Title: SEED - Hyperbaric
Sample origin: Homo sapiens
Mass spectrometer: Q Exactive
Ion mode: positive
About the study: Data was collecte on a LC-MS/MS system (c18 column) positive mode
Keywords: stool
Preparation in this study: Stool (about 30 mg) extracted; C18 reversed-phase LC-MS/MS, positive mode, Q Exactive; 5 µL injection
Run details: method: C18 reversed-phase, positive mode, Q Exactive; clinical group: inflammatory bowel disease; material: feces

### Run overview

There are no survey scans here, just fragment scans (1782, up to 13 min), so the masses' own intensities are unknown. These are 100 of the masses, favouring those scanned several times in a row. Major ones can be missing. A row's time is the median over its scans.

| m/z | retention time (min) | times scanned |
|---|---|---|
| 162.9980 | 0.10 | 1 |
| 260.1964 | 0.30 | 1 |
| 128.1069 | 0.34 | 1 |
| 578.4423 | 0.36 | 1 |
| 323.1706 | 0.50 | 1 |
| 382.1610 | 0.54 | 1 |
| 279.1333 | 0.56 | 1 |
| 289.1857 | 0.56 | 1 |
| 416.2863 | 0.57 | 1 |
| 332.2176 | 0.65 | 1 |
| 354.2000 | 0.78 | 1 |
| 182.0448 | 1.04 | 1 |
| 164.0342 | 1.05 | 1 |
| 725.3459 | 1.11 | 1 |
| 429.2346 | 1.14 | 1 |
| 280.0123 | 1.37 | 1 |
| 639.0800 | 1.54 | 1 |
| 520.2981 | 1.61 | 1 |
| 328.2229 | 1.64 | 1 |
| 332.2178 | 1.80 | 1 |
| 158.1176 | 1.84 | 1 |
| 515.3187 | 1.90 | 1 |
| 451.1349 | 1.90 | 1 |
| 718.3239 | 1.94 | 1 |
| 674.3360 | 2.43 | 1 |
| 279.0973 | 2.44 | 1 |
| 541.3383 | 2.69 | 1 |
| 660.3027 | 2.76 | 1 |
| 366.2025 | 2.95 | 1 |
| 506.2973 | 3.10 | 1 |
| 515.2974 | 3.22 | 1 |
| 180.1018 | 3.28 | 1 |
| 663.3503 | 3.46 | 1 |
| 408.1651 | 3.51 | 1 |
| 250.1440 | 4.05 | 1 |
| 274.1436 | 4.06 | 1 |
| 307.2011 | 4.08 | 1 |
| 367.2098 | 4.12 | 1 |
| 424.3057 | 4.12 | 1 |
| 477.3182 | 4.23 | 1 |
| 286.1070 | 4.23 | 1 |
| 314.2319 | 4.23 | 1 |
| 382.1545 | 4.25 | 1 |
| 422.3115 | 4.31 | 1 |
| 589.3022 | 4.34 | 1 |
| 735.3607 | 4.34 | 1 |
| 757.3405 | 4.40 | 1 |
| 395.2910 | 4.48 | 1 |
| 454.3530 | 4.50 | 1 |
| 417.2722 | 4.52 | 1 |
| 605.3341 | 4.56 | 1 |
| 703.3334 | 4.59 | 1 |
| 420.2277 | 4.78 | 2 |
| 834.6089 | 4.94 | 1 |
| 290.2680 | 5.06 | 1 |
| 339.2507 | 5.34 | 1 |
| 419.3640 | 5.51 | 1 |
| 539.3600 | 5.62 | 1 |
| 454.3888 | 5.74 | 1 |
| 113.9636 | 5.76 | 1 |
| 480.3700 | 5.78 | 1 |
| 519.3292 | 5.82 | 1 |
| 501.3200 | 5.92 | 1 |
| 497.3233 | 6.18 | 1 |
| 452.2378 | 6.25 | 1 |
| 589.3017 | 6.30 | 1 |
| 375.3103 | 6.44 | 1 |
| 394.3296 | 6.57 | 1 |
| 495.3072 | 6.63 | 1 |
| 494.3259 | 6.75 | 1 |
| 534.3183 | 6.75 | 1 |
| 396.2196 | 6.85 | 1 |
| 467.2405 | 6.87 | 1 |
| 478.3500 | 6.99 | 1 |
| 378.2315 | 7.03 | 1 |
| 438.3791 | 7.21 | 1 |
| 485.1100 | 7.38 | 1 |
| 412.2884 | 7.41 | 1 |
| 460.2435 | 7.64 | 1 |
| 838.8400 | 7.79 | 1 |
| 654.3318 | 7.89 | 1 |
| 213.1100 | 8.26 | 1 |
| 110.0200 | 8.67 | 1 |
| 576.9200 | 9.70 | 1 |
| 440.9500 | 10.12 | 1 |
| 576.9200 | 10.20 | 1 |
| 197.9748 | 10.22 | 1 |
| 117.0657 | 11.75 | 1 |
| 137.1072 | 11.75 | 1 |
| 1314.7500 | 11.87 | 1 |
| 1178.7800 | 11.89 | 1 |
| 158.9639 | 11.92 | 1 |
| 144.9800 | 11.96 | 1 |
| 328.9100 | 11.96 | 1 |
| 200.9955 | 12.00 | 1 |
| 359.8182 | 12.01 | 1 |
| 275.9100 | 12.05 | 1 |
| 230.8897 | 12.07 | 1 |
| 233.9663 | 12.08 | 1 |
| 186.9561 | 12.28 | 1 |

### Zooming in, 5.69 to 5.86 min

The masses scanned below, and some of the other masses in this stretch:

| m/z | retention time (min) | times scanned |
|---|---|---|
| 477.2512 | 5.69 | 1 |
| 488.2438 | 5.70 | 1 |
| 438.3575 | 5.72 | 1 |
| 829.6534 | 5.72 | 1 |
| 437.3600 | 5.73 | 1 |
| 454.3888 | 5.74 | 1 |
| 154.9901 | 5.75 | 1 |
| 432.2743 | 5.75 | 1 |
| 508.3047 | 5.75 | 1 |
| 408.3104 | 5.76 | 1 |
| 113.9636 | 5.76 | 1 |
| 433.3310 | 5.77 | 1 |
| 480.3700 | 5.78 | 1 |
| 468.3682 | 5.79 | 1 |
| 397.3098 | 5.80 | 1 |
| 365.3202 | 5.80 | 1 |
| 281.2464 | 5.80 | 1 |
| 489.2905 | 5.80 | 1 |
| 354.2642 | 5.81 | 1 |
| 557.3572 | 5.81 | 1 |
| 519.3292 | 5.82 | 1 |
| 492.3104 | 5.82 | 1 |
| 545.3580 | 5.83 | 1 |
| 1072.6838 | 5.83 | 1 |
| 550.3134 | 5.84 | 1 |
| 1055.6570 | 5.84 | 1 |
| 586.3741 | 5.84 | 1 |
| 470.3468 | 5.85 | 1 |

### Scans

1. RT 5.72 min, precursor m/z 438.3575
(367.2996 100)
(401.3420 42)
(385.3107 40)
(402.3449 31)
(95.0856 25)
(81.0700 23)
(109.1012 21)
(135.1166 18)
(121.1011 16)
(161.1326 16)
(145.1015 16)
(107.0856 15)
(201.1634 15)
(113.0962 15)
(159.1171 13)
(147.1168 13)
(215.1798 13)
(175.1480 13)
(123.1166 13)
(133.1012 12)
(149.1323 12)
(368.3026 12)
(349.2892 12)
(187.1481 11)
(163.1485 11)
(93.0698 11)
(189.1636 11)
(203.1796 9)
Ion C26H48NO4+, likely [M+NH4]+ of C26H44O4; structure open.
Candidates for C26H44O4 [M+NH4]+, with the chance of each:
  CCC(=O)CCC(C)C1CCC2C3C(O)CC4CC(O)CCC4(C)C3CC(O)C12C, p=0.05
  CC(=O)CCCC(C)C1CCC2C3C(O)CC4CC(O)CCC4(C)C3CC(O)C12C (in silico), p=0.03
  CC(C=O)CC(C)C1CCC2C3C(O)C(C)C4CC(O)CCC4(C)C3CC(O)C12C, p=0.03
  none of these, p=0.89
Fragment ions:
  81.0700 C6H9+
  93.0698 C7H9+
  95.0856 C7H11+
  107.0856 C8H11+
  109.1012 C8H13+
  113.0962 C7H13O+
  121.1011 C9H13+
  123.1166 C9H15+
  133.1012 C10H13+
  135.1166 C10H15+
  145.1015 C11H13+
  147.1168 C11H15+
  149.1323 C11H17+
  159.1171 C12H15+
  161.1326 C12H17+
  163.1485 C12H19+
  175.1480 C13H19+
  187.1481 C14H19+
  189.1636 C14H21+
  201.1634 C15H21+
  203.1796 C15H23+
  215.1798 C16H23+
  349.2892 C26H37+
  367.2996 C26H39O+
  385.3107 C26H41O2+ (2 H2O + NH3 lost)

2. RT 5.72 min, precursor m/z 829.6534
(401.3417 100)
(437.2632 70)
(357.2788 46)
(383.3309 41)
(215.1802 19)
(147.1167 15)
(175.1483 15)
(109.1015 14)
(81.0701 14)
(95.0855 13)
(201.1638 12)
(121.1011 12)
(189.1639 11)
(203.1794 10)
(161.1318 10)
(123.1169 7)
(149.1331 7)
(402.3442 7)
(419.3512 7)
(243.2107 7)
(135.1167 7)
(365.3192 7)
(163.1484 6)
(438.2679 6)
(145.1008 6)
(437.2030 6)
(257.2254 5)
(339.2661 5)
Fragments with one fitting formula: 163.1484 C12H19+, 161.1318 C12H17+, 149.1331 C11H17+, 147.1167 C11H15+, 145.1008 C11H13+, 135.1167 C10H15+, 123.1169 C9H15+, 121.1011 C9H13+, 109.1015 C8H13+, 95.0855 C7H11+, 81.0701 C6H9+.

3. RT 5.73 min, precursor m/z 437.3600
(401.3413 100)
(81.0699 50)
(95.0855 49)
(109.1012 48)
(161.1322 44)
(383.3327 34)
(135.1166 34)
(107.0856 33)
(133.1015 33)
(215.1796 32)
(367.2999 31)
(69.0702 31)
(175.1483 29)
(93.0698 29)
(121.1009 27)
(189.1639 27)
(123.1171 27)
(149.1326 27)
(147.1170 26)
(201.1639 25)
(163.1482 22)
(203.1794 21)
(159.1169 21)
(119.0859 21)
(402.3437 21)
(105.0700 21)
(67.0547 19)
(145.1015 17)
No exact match. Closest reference: Methyl Deoxycholate, COC(=O)CCC(C)C1CCC2C3CCC4CC(O)CCC4(C)C3CC(O)C12C ([M+H]+ 407.3156), shifted by +30.0470 (+C2H6). So [M+H]+ of C27H48O4. The formula is firmer than the structure.
Fragment ions:
  67.0547 C5H7+
  69.0702 C5H9+
  81.0699 C6H9+
  93.0698 C7H9+
  95.0855 C7H11+
  105.0700 C8H9+
  107.0856 C8H11+
  109.1012 C8H13+
  119.0859 C9H11+
  121.1009 C9H13+
  123.1171 C9H15+
  133.1015 C10H13+
  135.1166 C10H15+
  145.1015 C11H13+
  147.1170 C11H15+
  149.1326 C11H17+
  159.1169 C12H15+
  161.1322 C12H17+
  163.1482 C12H19+
  175.1483 C13H19+
  189.1639 C14H21+
  201.1639 C15H21+
  203.1794 C15H23+
  215.1796 C16H23+
  401.3413 C27H45O2+ (2 H2O lost)

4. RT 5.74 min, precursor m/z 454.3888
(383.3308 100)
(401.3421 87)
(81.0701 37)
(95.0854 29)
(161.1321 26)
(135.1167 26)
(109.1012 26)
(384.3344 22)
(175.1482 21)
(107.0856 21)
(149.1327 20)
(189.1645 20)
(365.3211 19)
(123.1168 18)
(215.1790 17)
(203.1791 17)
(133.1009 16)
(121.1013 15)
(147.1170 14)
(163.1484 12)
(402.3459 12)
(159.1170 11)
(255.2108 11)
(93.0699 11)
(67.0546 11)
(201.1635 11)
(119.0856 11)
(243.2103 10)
Ion C27H52NO4+, likely [M+NH4]+ of C27H48O4; structure open.
Candidates for C27H48O4 [M+NH4]+, with the chance of each:
  Cholestane-3,7,12,25-tetrol, CC(CCCC(C)(C)O)C1CCC2C3C(O)CC4CC(O)CCC4(C)C3CC(O)C12C, p=0.11
  5beta-cholestane-3alpha,7alpha,12alpha,26-tetrol, CC(CO)CCCC(C)C1CCC2C3C(O)CC4CC(O)CCC4(C)C3CC(O)C12C, p=0.08
  5beta-cholestane-3alpha,7alpha,12alpha,24-tetrol, CC(C)C(O)CCC(C)C1CCC2C3C(O)CC4CC(O)CCC4(C)C3CC(O)C12C, p=0.05
  5beta-Cholestane-3alpha,7alpha,12alpha,23-tetrol, CC(C)CC(O)CC(C)C1CCC2C3C(O)CC4CC(O)CCC4(C)C3CC(O)C12C, p=0.03
  none of these, p=0.73
Fragment ions:
  67.0546 C5H7+
  81.0701 C6H9+
  93.0699 C7H9+
  95.0854 C7H11+
  107.0856 C8H11+
  109.1012 C8H13+
  119.0856 C9H11+
  121.1013 C9H13+
  123.1168 C9H15+
  133.1009 C10H13+
  135.1167 C10H15+
  147.1170 C11H15+
  149.1327 C11H17+
  159.1170 C12H15+
  161.1321 C12H17+
  163.1484 C12H19+
  175.1482 C13H19+
  189.1645 C14H21+
  201.1635 C15H21+
  203.1791 C15H23+
  215.1790 C16H23+
  243.2103 C18H27+
  365.3211 C27H41+
  383.3308 C27H43O+
  401.3421 C27H45O2+ (2 H2O + NH3 lost)

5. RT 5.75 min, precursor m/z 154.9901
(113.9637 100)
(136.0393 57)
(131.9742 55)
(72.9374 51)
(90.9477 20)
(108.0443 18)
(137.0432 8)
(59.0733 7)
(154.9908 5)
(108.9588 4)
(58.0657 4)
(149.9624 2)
Likely inorganic or metal-containing ion.

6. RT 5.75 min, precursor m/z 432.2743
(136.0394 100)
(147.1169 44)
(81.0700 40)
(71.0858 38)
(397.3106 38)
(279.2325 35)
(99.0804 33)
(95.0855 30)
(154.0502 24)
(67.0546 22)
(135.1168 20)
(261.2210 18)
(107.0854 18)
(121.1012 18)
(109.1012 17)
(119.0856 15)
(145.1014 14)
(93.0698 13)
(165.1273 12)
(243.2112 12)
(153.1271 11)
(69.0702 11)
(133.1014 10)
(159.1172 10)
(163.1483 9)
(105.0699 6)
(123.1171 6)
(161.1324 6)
Ion C25H38NO5+, likely [M+H]+ of C25H37NO5; structure open.
Fragment ions:
  67.0546 C5H7+
  69.0702 C5H9+
  71.0858 C5H11+
  81.0700 C6H9+
  93.0698 C7H9+
  95.0855 C7H11+
  99.0804 C6H11O+
  105.0699 C8H9+
  107.0854 C8H11+
  109.1012 C8H13+
  119.0856 C9H11+
  121.1012 C9H13+
  123.1171 C9H15+
  133.1014 C10H13+
  135.1168 C10H15+
  136.0394 C7H6NO2+
  145.1014 C11H13+
  147.1169 C11H15+
  153.1271 C10H17O+
  154.0502 C7H8NO3+
  159.1172 C12H15+
  161.1324 C12H17+
  163.1483 C12H19+
  165.1273 C11H17O+
  243.2112 C18H27+
  261.2210 C18H29O+
  279.2325 C18H31O2+

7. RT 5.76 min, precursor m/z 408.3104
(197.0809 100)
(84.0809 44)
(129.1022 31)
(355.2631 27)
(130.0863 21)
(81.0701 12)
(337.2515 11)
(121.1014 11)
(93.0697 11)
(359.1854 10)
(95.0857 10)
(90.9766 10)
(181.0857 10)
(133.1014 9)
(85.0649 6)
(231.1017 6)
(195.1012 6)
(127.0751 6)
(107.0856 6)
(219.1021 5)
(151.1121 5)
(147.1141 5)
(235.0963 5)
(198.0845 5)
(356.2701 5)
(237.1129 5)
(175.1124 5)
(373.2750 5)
Composition C24H42NO4+; not identified further. A better scan would help confirm this.
Fragment ions:
  81.0701 C6H9+
  85.0649 C5H9O+
  93.0697 C7H9+
  95.0857 C7H11+
  107.0856 C8H11+
  121.1014 C9H13+
  127.0751 C7H11O2+
  133.1014 C10H13+
  151.1121 C10H15O+
  175.1124 C12H15O+
  181.0857 C10H13O3+
  195.1012 C11H15O3+
  197.0809 C10H13O4+
  219.1021 C13H15O3+
  237.1129 C13H17O4+
  337.2515 C24H33O+
  355.2631 C24H35O2+ (2 H2O + NH3 lost)
  373.2750 C24H37O3+ (H2O + NH3 lost)

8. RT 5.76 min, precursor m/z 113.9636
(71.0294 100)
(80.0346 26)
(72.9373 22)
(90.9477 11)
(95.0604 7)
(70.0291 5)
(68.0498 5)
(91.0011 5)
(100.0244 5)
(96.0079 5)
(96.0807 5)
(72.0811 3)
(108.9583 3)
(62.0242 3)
No confident match or formula.

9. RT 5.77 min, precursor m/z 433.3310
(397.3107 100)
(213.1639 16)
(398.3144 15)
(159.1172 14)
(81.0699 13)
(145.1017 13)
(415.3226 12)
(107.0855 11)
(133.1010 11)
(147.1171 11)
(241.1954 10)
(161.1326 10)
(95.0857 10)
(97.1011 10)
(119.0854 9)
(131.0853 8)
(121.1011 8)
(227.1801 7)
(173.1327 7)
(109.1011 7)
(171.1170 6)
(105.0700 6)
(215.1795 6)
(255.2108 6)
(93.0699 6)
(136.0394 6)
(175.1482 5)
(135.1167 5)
[M+H-H2O]+, C27H46O5, CC(CCCC(C)C1CCC2C3C(O)CC4CC(O)CCC4(C)C3CC(O)C12C)C(=O)O, trihydroxycholestanoic acid [level 2].
Fragment ions:
  95.0857 C7H11+
  97.1011 C7H13+
  105.0700 C8H9+
  107.0855 C8H11+
  109.1011 C8H13+
  119.0854 C9H11+
  121.1011 C9H13+
  131.0853 C10H11+
  133.1010 C10H13+
  135.1167 C10H15+
  145.1017 C11H13+
  147.1171 C11H15+
  159.1172 C12H15+
  161.1326 C12H17+
  171.1170 C13H15+
  173.1327 C13H17+
  175.1482 C13H19+
  213.1639 C16H21+
  215.1795 C16H23+
  227.1801 C17H23+
  241.1954 C18H25+
  255.2108 C19H27+
  397.3107 C27H41O2+ (2 H2O lost)
  415.3226 C27H43O3+ (H2O lost)

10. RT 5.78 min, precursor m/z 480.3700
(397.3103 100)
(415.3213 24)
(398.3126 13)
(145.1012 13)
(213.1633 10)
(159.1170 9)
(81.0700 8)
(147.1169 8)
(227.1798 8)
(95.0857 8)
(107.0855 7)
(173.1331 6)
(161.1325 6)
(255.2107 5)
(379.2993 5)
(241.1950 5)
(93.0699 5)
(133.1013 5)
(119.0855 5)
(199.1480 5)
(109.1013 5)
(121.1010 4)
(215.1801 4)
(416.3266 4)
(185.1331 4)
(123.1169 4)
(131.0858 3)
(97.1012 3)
Level 3: related to the [M+NH4]+ ion of trihydroxycholestanoic acid, CC(CCCC(C)C1CCC2C3C(O)CC4CC(O)CCC4(C)C3CC(O)C12C)C(=O)O, with +C (+12.0000 Da). That gives C28H46O5 ([M+NH4]+). The link is tentative.
Fragment ions:
  81.0700 C6H9+
  93.0699 C7H9+
  95.0857 C7H11+
  97.1012 C7H13+
  107.0855 C8H11+
  109.1013 C8H13+
  119.0855 C9H11+
  121.1010 C9H13+
  123.1169 C9H15+
  131.0858 C10H11+
  133.1013 C10H13+
  145.1012 C11H13+
  147.1169 C11H15+
  159.1170 C12H15+
  161.1325 C12H17+
  173.1331 C13H17+
  185.1331 C14H17+
  199.1480 C15H19+
  213.1633 C16H21+
  215.1801 C16H23+
  227.1798 C17H23+
  241.1950 C18H25+
  255.2107 C19H27+
  379.2993 C27H39O+
  397.3103 C27H41O2+
  415.3213 C27H43O3+

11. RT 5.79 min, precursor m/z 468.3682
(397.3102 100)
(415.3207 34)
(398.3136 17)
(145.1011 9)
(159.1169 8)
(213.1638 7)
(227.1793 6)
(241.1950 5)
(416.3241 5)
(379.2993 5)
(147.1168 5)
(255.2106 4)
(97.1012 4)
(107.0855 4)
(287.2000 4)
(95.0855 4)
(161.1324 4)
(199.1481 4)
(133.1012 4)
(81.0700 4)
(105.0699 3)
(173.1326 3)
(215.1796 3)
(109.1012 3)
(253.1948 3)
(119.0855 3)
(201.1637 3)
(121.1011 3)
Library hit: trihydroxycholestanoic acid; C27H46O5; [M+NH4]+; CC(CCCC(C)C1CCC2C3C(O)CC4CC(O)CCC4(C)C3CC(O)C12C)C(=O)O.
Fragment ions:
  81.0700 C6H9+
  95.0855 C7H11+
  97.1012 C7H13+
  105.0699 C8H9+
  107.0855 C8H11+
  109.1012 C8H13+
  119.0855 C9H11+
  121.1011 C9H13+
  133.1012 C10H13+
  145.1011 C11H13+
  147.1168 C11H15+
  159.1169 C12H15+
  161.1324 C12H17+
  173.1326 C13H17+
  199.1481 C15H19+
  201.1637 C15H21+
  213.1638 C16H21+
  215.1796 C16H23+
  227.1793 C17H23+
  241.1950 C18H25+
  253.1948 C19H25+
  255.2106 C19H27+
  379.2993 C27H39O+
  397.3102 C27H41O2+
  415.3207 C27H43O3+ (2 H2O + NH3 lost)

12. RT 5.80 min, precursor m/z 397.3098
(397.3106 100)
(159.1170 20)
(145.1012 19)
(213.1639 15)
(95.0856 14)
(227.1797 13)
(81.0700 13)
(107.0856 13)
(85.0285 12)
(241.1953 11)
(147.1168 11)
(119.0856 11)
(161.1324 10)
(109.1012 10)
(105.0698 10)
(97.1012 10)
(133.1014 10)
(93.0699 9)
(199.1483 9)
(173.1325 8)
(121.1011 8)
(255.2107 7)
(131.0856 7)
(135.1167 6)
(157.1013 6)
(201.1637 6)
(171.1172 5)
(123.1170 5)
Composition C27H41O2+; not identified further.
Fragment ions:
  81.0700 C6H9+
  85.0285 C4H5O2+
  93.0699 C7H9+
  95.0856 C7H11+
  97.1012 C7H13+
  105.0698 C8H9+
  107.0856 C8H11+
  109.1012 C8H13+
  119.0856 C9H11+
  121.1011 C9H13+
  123.1170 C9H15+
  131.0856 C10H11+
  133.1014 C10H13+
  135.1167 C10H15+
  145.1012 C11H13+
  147.1168 C11H15+
  157.1013 C12H13+
  159.1170 C12H15+
  161.1324 C12H17+
  171.1172 C13H15+
  173.1325 C13H17+
  199.1483 C15H19+
  201.1637 C15H21+
  213.1639 C16H21+
  227.1797 C17H23+
  241.1953 C18H25+
  255.2107 C19H27+
  397.3106 precursor

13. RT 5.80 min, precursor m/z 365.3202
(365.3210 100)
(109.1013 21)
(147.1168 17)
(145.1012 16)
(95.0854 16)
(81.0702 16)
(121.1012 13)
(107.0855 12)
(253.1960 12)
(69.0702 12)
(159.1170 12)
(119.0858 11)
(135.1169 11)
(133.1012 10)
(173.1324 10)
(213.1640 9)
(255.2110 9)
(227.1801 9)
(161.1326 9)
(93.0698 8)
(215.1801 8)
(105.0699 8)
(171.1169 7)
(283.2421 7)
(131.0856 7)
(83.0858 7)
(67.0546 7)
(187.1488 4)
Composition C27H41+; not identified further.
Fragment ions:
  67.0546 C5H7+
  69.0702 C5H9+
  81.0702 C6H9+
  83.0858 C6H11+
  93.0698 C7H9+
  95.0854 C7H11+
  105.0699 C8H9+
  107.0855 C8H11+
  109.1013 C8H13+
  119.0858 C9H11+
  121.1012 C9H13+
  131.0856 C10H11+
  133.1012 C10H13+
  135.1169 C10H15+
  145.1012 C11H13+
  147.1168 C11H15+
  159.1170 C12H15+
  161.1326 C12H17+
  171.1169 C13H15+
  173.1324 C13H17+
  187.1488 C14H19+
  213.1640 C16H21+
  215.1801 C16H23+
  227.1801 C17H23+
  253.1960 C19H25+
  255.2110 C19H27+
  283.2421 C21H31+ (C6H10 lost)
  365.3210 precursor

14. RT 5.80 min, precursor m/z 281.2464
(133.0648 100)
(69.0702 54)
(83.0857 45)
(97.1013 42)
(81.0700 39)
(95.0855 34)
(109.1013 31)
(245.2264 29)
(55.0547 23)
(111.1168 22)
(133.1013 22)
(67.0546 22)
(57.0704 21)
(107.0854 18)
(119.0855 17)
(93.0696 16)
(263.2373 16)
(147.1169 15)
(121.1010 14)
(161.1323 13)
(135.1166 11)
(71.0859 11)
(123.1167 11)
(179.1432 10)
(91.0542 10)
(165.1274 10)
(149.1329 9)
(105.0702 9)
Composition C18H33O2+; not identified further.
Fragment ions:
  55.0547 C4H7+
  57.0704 C4H9+
  67.0546 C5H7+
  69.0702 C5H9+
  71.0859 C5H11+
  81.0700 C6H9+
  83.0857 C6H11+
  91.0542 C7H7+
  93.0696 C7H9+
  95.0855 C7H11+
  97.1013 C7H13+
  105.0702 C8H9+
  107.0854 C8H11+
  109.1013 C8H13+
  111.1168 C8H15+
  119.0855 C9H11+
  121.1010 C9H13+
  123.1167 C9H15+
  133.1013 C10H13+
  135.1166 C10H15+
  147.1169 C11H15+
  149.1329 C11H17+
  165.1274 C11H17O+
  179.1432 C12H19O+
  245.2264 C18H29+ (2 H2O lost)
  263.2373 C18H31O+ (H2O lost)

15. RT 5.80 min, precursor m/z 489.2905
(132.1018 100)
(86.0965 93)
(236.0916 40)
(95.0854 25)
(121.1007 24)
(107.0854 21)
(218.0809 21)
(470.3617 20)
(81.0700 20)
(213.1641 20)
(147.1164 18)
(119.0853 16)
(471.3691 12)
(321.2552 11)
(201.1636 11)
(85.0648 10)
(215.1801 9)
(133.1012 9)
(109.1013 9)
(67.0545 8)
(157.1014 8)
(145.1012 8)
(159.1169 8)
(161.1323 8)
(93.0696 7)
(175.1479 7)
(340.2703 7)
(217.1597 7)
Fragments with one fitting formula: 161.1323 C12H17+, 159.1169 C12H15+, 157.1014 C12H13+, 147.1164 C11H15+, 145.1012 C11H13+, 133.1012 C10H13+, 121.1007 C9H13+, 119.0853 C9H11+, 109.1013 C8H13+, 107.0854 C8H11+, 95.0854 C7H11+, 93.0696 C7H9+, 86.0965 C5H12N+, 85.0648 C5H9O+, 81.0700 C6H9+, 67.0545 C5H7+.

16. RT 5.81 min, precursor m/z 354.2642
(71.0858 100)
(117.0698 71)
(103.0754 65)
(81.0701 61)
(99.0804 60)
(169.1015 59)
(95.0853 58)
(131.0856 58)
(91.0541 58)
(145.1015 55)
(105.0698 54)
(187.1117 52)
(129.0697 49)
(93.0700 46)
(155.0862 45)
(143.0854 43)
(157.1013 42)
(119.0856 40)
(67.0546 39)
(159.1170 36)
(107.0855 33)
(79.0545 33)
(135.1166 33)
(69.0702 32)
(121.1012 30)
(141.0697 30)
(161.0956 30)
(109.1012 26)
Composition C20H36NO4+; not identified further.
Fragment ions:
  67.0546 C5H7+
  69.0702 C5H9+
  71.0858 C5H11+
  79.0545 C6H7+
  81.0701 C6H9+
  91.0541 C7H7+
  93.0700 C7H9+
  95.0853 C7H11+
  99.0804 C6H11O+
  103.0754 C5H11O2+
  105.0698 C8H9+
  107.0855 C8H11+
  109.1012 C8H13+
  117.0698 C9H9+
  119.0856 C9H11+
  121.1012 C9H13+
  129.0697 C10H9+
  131.0856 C10H11+
  135.1166 C10H15+
  141.0697 C11H9+
  143.0854 C11H11+
  145.1015 C11H13+
  155.0862 C12H11+
  157.1013 C12H13+
  159.1170 C12H15+
  161.0956 C11H13O+
  169.1015 C13H13+
  187.1117 C13H15O+

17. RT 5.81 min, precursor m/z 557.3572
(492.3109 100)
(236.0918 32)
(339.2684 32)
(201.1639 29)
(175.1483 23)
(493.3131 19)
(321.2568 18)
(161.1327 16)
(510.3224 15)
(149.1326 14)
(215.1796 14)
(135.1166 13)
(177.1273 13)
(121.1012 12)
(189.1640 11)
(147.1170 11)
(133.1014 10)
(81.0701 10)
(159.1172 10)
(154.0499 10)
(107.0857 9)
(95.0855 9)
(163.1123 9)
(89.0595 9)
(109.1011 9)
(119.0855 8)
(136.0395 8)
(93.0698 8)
Tentative composition C32H49N2O6+.
Candidates for C32H45NO6 [M+NH4]+, with the chance of each:
  CC(CCC(=O)Nc1ccc(O)c(C(=O)O)c1)C1CCC2C3CCC4CC(OC=O)CCC4(C)C3CCC12C (in silico), p=0.10
  none of these, p=0.90
Fragment ions:
  81.0701 C6H9+
  93.0698 C7H9+
  95.0855 C7H11+
  107.0857 C8H11+
  109.1011 C8H13+
  119.0855 C9H11+
  121.1012 C9H13+
  133.1014 C10H13+
  135.1166 C10H15+
  136.0395 C7H6NO2+
  147.1170 C11H15+
  149.1326 C11H17+
  154.0499 C7H8NO3+
  159.1172 C12H15+
  161.1327 C12H17+
  163.1123 C11H15O+
  175.1483 C13H19+
  177.1273 C12H17O+
  189.1640 C14H21+
  201.1639 C15H21+
  215.1796 C16H23+
  236.0918 C12H14NO4+
  321.2568 C24H33+
  339.2684 C24H35O+
  492.3109 C31H42NO4+
  510.3224 C31H44NO5+ (CH5NO lost)

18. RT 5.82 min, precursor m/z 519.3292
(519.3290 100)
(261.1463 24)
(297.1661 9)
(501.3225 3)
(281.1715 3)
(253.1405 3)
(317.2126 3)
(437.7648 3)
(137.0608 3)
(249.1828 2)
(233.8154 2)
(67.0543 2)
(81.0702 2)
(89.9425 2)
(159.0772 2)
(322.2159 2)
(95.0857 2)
Tentative composition C28H48NaO7+.
Fragment ions:
  67.0543 C5H7+
  81.0702 C6H9+
  95.0857 C7H11+
  159.0772 C9H12NaO+
  249.1828 C14H26NaO2+
  253.1405 C12H22NaO4+
  261.1463 C14H22NaO3+
  281.1715 C14H26NaO4+
  297.1661 C14H26NaO5+
  317.2126 C20H29O3+
  519.3290 precursor

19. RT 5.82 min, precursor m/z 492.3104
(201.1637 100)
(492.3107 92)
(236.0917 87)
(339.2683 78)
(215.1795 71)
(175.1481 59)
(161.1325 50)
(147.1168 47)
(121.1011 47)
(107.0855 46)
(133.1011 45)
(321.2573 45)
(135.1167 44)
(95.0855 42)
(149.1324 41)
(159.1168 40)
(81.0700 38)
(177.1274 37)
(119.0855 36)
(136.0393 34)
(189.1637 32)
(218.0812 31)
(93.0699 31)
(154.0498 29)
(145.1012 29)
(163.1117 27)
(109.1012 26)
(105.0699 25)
Ion C31H42NO4+, likely [M+H-2H2O]+ of C31H45NO6; structure open.
Candidates for C31H45NO6 [M+H-2H2O]+, with the chance of each:
  CC(CCC(=O)Nc1ccc(O)c(C(=O)O)c1)C1CCC2C3CCC4CC(O)CCC4(C)C3CC(O)C12C (in silico), p=0.12
  CC(CCC(=O)Nc1ccc(O)c(C(=O)O)c1)C1CCC2C3C(O)CC4CC(O)CCC4(C)C3CCC12C, p=0.05
  none of these, p=0.83
Fragment ions:
  81.0700 C6H9+
  93.0699 C7H9+
  95.0855 C7H11+
  105.0699 C8H9+
  107.0855 C8H11+
  109.1012 C8H13+
  119.0855 C9H11+
  121.1011 C9H13+
  133.1011 C10H13+
  135.1167 C10H15+
  136.0393 C7H6NO2+
  145.1012 C11H13+
  147.1168 C11H15+
  149.1324 C11H17+
  154.0498 C7H8NO3+
  159.1168 C12H15+
  161.1325 C12H17+
  163.1117 C11H15O+
  175.1481 C13H19+
  177.1274 C12H17O+
  189.1637 C14H21+
  201.1637 C15H21+
  215.1795 C16H23+
  218.0812 C12H12NO3+
  236.0917 C12H14NO4+
  321.2573 C24H33+
  339.2683 C24H35O+
  492.3107 precursor

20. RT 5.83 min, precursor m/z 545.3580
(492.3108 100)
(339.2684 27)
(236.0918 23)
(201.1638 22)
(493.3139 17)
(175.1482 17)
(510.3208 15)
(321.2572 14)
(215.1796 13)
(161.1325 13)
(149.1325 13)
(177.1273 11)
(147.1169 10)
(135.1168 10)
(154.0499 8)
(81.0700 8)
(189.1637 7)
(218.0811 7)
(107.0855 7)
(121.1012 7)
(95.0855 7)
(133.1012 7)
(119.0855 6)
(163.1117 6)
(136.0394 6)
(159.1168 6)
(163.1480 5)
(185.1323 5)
Appears at about the same time as scan 19, and together they fit one molecule, C31H45NO6, as [M+H-2H2O]+ there and [M+NH4]+ here. Tentatively CC(CCC(=O)Nc1ccc(O)c(C(=O)O)c1)C1CCC2C3C(O)CC4CC(O)CCC4(C)C3CCC12C or a related isomer (C31H45NO6, [M+NH4]+). Class: Steroids and steroid derivatives.
Candidates for C31H45NO6 [M+NH4]+, with the chance of each:
  CC(CCC(=O)Nc1ccc(O)c(C(=O)O)c1)C1CCC2C3C(O)CC4CC(O)CCC4(C)C3CCC12C, p=0.27
  none of these, p=0.73
Fragment ions:
  81.0700 C6H9+
  95.0855 C7H11+
  107.0855 C8H11+
  119.0855 C9H11+
  121.1012 C9H13+
  133.1012 C10H13+
  135.1168 C10H15+
  136.0394 C7H6NO2+
  147.1169 C11H15+
  149.1325 C11H17+
  154.0499 C7H8NO3+
  159.1168 C12H15+
  161.1325 C12H17+
  163.1117 C11H15O+
  163.1480 C12H19+
  175.1482 C13H19+
  177.1273 C12H17O+
  185.1323 C14H17+
  189.1637 C14H21+
  201.1638 C15H21+
  215.1796 C16H23+
  218.0811 C12H12NO3+
  236.0918 C12H14NO4+
  321.2572 C24H33+
  339.2684 C24H35O+
  492.3108 C31H42NO4+ (2 H2O + NH3 lost)
  510.3208 C31H44NO5+ (H2O + NH3 lost)

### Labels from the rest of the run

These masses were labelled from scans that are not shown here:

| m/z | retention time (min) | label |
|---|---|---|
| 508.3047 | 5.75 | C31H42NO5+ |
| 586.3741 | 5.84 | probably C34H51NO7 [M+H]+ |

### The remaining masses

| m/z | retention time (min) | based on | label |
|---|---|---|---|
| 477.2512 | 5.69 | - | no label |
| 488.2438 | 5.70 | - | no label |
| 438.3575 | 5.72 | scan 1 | probably C26H44O4 [M+NH4]+ |
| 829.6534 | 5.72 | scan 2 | no label |
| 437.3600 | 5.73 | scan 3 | probably C27H48O4 [M+H]+ |
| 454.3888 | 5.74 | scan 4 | probably C27H48O4 [M+NH4]+ |
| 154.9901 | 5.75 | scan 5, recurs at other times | probably an inorganic or metal-containing ion (perhaps background, or a peak's tail) |
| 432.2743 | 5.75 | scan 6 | probably C25H37NO5 [M+H]+ |
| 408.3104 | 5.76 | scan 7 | probably C24H42NO4+ |
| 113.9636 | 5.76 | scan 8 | no label |
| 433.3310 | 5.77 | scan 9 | putatively trihydroxycholestanoic acid, C27H46O5 [M+H-H2O]+ |
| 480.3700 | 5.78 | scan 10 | probably C28H46O5 [M+NH4]+ |
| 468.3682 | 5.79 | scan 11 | putatively trihydroxycholestanoic acid, C27H46O5 [M+NH4]+ |
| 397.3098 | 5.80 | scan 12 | C27H41O2+ |
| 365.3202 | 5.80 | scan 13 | C27H41+ |
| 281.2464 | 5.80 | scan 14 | C18H33O2+ |
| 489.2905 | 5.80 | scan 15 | no label |
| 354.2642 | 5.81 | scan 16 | C20H36NO4+ |
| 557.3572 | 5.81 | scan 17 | tentatively C32H49N2O6+ |
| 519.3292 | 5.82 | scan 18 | tentatively C28H48NaO7+ |
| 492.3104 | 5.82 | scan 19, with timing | probably [M+H-2H2O]+ of the molecule that gives 545.3580 (C31H45NO6) |
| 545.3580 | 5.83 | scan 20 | tentatively CC(CCC(=O)Nc1ccc(O)c(C(=O)O)c1)C1CCC2C3C(O)CC4CC(O)CCC4(C)C3CCC12C or an isomer, C31H45NO6 [M+NH4]+ |
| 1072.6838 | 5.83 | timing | probably [2M+NH4]+ of the molecule that gives 545.3580 (C31H45NO6) |
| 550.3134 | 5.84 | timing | probably [M+Na]+ of the molecule that gives 545.3580 (C31H45NO6) |
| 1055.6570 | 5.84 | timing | probably [2M+H]+ of the molecule that gives 545.3580 (C31H45NO6) |
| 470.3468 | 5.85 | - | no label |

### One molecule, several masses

- At 5.83 min, 5 masses probably come from one molecule, tentatively CC(CCC(=O)Nc1ccc(O)c(C(=O)O)c1)C1CCC2C3C(O)CC4CC(O)CCC4(C)C3CCC12C or an isomer (C31H45NO6): 545.3580 [M+NH4]+, 550.3134 [M+Na]+, 492.3104 [M+H-2H2O]+, 1055.6570 [2M+H]+ and 1072.6838 [2M+NH4]+.